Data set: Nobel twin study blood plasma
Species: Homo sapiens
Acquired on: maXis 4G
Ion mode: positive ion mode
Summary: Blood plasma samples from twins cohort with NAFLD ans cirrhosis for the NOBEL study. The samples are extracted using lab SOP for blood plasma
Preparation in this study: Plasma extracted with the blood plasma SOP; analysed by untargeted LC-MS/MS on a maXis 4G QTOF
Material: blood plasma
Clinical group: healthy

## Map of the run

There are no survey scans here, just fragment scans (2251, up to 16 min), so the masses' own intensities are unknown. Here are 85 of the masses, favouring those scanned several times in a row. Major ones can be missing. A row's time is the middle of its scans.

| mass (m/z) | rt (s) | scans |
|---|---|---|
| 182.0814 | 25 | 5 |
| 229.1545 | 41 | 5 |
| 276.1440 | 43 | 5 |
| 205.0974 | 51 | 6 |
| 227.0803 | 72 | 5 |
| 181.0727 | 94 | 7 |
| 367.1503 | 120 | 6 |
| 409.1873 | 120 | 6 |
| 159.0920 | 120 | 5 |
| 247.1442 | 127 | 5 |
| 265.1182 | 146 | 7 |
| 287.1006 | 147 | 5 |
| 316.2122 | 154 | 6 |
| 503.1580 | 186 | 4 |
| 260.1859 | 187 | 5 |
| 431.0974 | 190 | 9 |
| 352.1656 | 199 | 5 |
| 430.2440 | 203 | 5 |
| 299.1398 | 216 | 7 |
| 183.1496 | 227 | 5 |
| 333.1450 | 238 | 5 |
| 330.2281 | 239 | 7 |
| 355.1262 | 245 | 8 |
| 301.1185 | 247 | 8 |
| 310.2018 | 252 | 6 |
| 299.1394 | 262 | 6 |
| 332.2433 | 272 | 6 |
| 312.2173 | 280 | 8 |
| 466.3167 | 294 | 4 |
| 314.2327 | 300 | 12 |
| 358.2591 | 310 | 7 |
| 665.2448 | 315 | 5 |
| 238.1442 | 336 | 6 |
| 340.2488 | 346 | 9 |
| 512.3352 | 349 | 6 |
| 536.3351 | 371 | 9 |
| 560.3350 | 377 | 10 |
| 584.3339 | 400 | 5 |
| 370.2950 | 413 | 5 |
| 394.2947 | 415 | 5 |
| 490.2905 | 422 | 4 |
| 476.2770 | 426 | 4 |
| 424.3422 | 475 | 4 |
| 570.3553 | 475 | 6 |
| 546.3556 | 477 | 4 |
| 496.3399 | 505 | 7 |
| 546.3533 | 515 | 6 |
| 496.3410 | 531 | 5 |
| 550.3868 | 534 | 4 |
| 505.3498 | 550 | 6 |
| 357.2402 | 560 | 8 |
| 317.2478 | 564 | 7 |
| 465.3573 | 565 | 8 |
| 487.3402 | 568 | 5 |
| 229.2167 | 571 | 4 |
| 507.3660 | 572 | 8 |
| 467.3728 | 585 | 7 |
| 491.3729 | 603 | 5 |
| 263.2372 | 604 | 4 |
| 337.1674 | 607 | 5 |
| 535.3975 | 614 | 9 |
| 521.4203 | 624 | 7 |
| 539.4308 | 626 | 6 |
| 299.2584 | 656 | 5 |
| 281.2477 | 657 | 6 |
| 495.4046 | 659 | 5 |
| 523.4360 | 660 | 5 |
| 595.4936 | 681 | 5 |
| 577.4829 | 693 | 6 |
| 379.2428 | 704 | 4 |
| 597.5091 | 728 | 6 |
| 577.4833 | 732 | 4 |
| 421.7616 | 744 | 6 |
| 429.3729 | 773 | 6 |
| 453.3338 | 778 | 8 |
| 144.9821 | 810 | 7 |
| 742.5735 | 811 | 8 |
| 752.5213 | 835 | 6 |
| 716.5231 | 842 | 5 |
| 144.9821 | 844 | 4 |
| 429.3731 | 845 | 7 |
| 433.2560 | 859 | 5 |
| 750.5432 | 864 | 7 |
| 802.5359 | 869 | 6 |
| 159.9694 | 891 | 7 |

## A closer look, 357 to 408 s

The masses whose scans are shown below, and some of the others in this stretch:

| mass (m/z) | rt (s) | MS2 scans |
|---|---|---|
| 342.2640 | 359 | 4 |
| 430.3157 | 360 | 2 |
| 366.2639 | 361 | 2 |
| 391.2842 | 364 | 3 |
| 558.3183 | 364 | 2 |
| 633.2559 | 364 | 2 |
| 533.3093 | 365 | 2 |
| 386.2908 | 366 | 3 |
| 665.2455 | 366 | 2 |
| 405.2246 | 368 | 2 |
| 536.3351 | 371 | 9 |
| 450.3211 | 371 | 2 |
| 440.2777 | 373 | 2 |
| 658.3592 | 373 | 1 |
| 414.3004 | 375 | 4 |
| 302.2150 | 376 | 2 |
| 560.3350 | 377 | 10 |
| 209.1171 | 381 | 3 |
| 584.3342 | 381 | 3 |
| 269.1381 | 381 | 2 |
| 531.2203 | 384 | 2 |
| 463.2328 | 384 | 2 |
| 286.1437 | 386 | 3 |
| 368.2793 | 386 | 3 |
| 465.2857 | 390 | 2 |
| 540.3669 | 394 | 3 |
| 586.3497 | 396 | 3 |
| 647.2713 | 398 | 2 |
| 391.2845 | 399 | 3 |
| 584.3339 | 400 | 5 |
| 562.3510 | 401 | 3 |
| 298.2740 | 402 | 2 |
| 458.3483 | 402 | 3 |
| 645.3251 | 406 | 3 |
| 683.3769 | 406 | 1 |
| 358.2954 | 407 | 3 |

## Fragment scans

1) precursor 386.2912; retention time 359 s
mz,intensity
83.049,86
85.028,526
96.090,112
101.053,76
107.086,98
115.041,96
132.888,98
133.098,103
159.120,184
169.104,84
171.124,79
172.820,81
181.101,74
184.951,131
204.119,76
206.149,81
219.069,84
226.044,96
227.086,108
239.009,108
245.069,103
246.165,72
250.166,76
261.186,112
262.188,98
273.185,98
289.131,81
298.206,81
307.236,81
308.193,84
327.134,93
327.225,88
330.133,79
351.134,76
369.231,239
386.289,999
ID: Ion formula probably C21H40NO5+. A better scan would help confirm this.

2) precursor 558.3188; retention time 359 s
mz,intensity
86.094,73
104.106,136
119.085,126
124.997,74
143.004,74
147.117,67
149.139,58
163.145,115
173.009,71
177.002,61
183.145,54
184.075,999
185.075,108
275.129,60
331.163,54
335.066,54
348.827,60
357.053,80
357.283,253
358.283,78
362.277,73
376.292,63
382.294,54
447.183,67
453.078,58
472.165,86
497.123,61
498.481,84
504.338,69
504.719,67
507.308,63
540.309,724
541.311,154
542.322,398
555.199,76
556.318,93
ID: Likely formula C28H48NO8P ([M+H]+, ion C28H49NO8P+).
Peak formulas, by exact mass:
  104.106: C5H14NO+
  119.085: C9H11+
  147.117: C11H15+
  184.075: C12H10NO+
  382.294: C22H40NO4+
  540.309: C28H47NO7P+

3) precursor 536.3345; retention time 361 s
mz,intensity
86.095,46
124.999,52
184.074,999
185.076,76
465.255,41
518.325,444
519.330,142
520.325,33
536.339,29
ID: Likely formula C26H50NO8P ([M+H]+, ion C26H51NO8P+).
Peak formulas, by exact mass:
  124.999: C2H6O4P+
  184.074: C5H15NO4P+
  518.325: C26H49NO7P+
  536.339: C26H51NO8P+ (precursor)

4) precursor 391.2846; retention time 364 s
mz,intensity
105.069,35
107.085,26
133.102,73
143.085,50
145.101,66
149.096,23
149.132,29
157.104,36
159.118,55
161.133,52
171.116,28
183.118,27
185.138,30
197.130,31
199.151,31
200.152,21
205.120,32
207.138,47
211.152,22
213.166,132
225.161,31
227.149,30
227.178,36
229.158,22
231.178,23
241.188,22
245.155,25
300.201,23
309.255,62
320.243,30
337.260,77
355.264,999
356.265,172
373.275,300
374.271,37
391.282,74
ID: Likely cholic acid, CC(CCC(=O)O)C1CCC2C3C(O)CC4CC(O)CCC4(C)C3CC(O)C12C or a close isomer (C24H40O5, [M+H-H2O]+). Likely class: Steroids and steroid derivatives.
Peak formulas, by exact mass:
  143.085: C11H11+
  145.101: C11H13+
  159.118: C12H15+
  161.133: C12H17+
  207.138: C13H19O2+
  355.264: C24H35O2+
  373.275: C24H37O3+
  391.282: C24H39O4+ (precursor)
Chance of each structure:
  cholic acid, CC(CCC(=O)O)C1CCC2C3C(O)CC4CC(O)CCC4(C)C3CC(O)C12C as [M+H-H2O]+: 0.26
  CC(CCC(=O)O)C1CCC2C3CCC4CC(O)CCC4(C)C34OC4CC12C as [M+H]+: 0.04
  3beta-Hydroxy-11-oxo-5beta-cholan-24-oic Acid, CC(CCC(=O)O)C1CCC2C3CCC4CC(O)CCC4(C)C3C(=O)CC12C as [M+H]+: 0.04
  CC(CCC(=O)O)C1CCC2C3C(O)CC4CC(O)CCC4(C)C3C(O)CC12C as [M+H-H2O]+: 0.04
  3alpha,12alpha,15alpha-Trihydroxy-5beta-cholan-24-oic Acid, CC(CCC(=O)O)C1CC(O)C2C3CCC4CC(O)CCC4(C)C3CC(O)C12C as [M+H-H2O]+: 0.04
  not listed: 0.58

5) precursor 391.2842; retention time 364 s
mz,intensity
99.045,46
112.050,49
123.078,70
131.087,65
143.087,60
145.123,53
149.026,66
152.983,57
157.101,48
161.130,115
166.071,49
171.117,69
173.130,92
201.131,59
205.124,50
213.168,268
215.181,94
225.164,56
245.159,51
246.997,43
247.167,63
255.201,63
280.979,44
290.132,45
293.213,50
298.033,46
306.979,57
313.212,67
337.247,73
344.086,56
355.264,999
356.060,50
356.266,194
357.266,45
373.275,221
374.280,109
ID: Likely formula C24H38O4 ([M+H]+, ion C24H39O4+).
Peak formulas, by exact mass:
  157.101: C12H13+
  171.117: C13H15+
  355.264: C24H35O2+

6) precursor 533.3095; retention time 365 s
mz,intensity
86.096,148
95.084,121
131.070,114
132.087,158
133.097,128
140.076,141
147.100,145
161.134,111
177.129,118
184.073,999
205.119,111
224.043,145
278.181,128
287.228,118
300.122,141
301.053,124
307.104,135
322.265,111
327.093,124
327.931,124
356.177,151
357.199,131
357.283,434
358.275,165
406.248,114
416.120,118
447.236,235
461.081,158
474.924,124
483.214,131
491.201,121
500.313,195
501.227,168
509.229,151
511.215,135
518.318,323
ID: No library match. No formula scored well. Low-mass fragments fit 133.097 C5H13N2O2+, 86.096 C5H12N+.

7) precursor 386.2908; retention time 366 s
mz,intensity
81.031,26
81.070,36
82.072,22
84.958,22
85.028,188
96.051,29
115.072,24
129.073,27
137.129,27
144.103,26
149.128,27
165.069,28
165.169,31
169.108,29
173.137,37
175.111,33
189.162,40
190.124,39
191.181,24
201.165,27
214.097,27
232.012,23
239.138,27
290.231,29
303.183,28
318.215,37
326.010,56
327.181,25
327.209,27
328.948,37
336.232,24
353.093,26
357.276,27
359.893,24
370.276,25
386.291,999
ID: Composition C21H40NO5+; not identified further. A better scan would help confirm this.

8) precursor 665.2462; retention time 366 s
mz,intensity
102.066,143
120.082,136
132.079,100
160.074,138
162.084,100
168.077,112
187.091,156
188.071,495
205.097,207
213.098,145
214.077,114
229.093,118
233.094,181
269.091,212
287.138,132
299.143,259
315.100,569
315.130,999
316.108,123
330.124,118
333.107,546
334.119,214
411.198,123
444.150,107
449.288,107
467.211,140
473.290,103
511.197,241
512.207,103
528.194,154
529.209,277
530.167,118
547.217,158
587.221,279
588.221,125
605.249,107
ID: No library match. No formula scored well. Low-mass fragments fit 168.077 C7H10N3O2+, 102.066 C3H8N3O+.

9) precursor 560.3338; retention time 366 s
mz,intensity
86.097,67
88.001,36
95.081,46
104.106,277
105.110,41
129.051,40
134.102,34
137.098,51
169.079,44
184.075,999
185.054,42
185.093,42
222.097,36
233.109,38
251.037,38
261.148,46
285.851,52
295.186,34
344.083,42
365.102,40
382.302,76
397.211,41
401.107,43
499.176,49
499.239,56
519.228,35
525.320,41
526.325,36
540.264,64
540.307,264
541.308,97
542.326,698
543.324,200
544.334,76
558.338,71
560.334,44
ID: Ion formula probably C28H51NO8P+.

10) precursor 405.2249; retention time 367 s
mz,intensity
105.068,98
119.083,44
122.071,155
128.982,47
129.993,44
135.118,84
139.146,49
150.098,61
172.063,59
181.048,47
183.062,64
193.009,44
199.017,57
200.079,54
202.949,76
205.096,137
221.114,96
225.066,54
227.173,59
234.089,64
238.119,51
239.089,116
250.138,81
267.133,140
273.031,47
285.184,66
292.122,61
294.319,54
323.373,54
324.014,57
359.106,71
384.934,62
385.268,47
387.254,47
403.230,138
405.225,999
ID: Ion formula probably C21H34NaO6+. A better scan would help confirm this.

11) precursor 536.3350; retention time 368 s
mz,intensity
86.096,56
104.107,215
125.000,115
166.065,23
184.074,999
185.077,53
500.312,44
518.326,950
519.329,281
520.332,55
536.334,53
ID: Likely formula C26H50NO8P ([M+H]+, ion C26H51NO8P+).
Peak formulas, by exact mass:
  86.096: C5H12N+
  104.107: C5H14NO+
  125.000: C2H6O4P+
  184.074: C5H15NO4P+
  500.312: C26H47NO6P+
  518.326: C26H49NO7P+
  536.334: C26H51NO8P+ (precursor)

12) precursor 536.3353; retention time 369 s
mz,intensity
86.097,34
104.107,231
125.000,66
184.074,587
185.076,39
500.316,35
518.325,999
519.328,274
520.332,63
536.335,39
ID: Likely formula C26H50NO8P ([M+H]+, ion C26H51NO8P+). Likely class: Glycerophospholipids.
Peak formulas, by exact mass:
  104.107: C5H14NO+
  125.000: C2H6O4P+
  184.074: C5H15NO4P+
  518.325: C26H49NO7P+
  536.335: C26H51NO8P+ (precursor)

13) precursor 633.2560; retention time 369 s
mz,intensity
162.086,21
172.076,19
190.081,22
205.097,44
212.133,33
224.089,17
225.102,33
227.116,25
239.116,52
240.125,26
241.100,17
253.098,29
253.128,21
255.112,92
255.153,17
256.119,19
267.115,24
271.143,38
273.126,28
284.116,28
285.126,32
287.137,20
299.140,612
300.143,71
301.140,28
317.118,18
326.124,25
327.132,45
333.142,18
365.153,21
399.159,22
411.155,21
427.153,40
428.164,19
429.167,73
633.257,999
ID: Ion formula probably C33H37N4O9+.
Peak formulas, by exact mass:
  205.097: C11H13N2O2+
  225.102: C14H13N2O+
  255.112: C15H15N2O2+
  299.140: C17H19N2O3+
  301.140: C13H21N2O6+
  326.124: C15H20NO7+
  427.153: C27H23O5+
  429.167: C22H25N2O7+
  633.257: C33H37N4O9+ (precursor)

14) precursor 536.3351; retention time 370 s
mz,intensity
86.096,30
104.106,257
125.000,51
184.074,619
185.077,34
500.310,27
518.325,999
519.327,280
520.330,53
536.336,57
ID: Likely formula C26H50NO8P ([M+H]+, ion C26H51NO8P+).
Peak formulas, by exact mass:
  104.106: C5H14NO+
  125.000: C2H6O4P+
  184.074: C5H15NO4P+
  518.325: C26H49NO7P+
  536.336: C26H51NO8P+ (precursor)

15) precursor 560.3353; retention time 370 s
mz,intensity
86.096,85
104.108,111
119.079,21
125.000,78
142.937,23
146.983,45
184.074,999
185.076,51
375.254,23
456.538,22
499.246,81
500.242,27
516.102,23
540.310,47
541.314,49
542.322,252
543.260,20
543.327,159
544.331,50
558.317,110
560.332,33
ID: Likely the lipid LPC 20:4;O (C28H50NO8P, [M+H]+).
Peak formulas, by exact mass:
  86.096: C5H12N+
  104.108: C5H14NO+
  125.000: C2H6O4P+
  184.074: C5H15NO4P+
  542.322: C28H49NO7P+
  560.332: C28H51NO8P+ (precursor)

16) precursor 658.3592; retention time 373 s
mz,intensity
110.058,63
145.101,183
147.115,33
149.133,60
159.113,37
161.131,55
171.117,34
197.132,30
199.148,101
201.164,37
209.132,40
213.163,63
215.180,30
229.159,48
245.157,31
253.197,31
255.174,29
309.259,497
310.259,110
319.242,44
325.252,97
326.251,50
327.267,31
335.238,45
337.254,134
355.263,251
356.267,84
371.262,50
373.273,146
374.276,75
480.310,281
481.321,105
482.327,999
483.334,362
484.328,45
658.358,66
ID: Ion formula probably C36H52NO10+. The call may need more than this one scan.
Peak formulas, by exact mass:
  145.101: C11H13+
  149.133: C11H17+
  199.148: C15H19+
  209.132: C16H17+
  213.163: C16H21+
  229.159: C16H21O+
  309.259: C23H33+
  319.242: C24H31+
  325.252: C23H33O+
  355.263: C24H35O2+
  373.273: C24H37O3+
  480.310: C30H42NO4+
  482.327: C30H44NO4+
  483.334: C30H45NO4+•
  484.328: C26H46NO7+
  658.358: C36H52NO10+ (precursor)

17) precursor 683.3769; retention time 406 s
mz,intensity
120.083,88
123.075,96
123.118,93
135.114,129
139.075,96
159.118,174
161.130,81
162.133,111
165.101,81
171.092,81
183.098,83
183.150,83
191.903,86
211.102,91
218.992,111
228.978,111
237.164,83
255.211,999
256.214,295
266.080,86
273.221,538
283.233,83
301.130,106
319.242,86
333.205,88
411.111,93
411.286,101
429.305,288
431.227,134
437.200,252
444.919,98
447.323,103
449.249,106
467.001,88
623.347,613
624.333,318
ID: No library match. No formula scored well. Low-mass fragments fit 171.092 C11H11N2+.

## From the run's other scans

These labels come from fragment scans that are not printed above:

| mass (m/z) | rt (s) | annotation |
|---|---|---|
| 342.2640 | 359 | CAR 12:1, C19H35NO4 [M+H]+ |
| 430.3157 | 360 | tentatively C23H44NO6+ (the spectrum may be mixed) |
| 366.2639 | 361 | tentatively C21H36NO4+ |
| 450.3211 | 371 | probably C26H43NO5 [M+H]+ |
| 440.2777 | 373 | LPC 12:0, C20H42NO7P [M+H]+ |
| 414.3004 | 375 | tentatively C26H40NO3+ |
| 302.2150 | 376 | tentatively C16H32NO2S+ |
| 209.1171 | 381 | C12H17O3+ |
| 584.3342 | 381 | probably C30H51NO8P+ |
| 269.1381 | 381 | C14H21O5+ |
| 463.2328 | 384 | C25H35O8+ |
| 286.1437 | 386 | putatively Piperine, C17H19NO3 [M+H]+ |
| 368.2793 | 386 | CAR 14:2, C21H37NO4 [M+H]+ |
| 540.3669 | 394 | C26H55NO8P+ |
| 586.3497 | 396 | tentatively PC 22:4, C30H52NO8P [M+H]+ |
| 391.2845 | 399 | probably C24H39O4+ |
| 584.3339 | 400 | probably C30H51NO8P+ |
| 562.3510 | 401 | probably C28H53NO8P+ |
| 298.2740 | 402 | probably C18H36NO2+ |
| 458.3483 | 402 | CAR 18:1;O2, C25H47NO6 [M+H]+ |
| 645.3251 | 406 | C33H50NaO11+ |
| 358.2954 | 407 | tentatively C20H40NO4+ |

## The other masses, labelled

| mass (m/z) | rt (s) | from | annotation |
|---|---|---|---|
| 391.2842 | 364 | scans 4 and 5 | likely cholic acid or an isomer, C24H40O5 [M+H-H2O]+ |
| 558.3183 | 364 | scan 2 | probably C28H48NO8P [M+H]+ |
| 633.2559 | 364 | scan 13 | tentatively C33H37N4O9+ |
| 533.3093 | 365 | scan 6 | no label |
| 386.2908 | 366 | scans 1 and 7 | tentatively C21H40NO5+ |
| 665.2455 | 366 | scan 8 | no label |
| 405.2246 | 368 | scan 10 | tentatively C21H34NaO6+ |
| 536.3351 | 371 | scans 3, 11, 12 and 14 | probably C26H50NO8P [M+H]+ |
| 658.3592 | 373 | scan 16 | tentatively C36H52NO10+ |
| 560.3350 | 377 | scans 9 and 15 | likely LPC 20:4;O, C28H50NO8P [M+H]+ |
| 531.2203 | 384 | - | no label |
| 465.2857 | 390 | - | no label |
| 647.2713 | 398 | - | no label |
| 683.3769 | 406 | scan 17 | no label |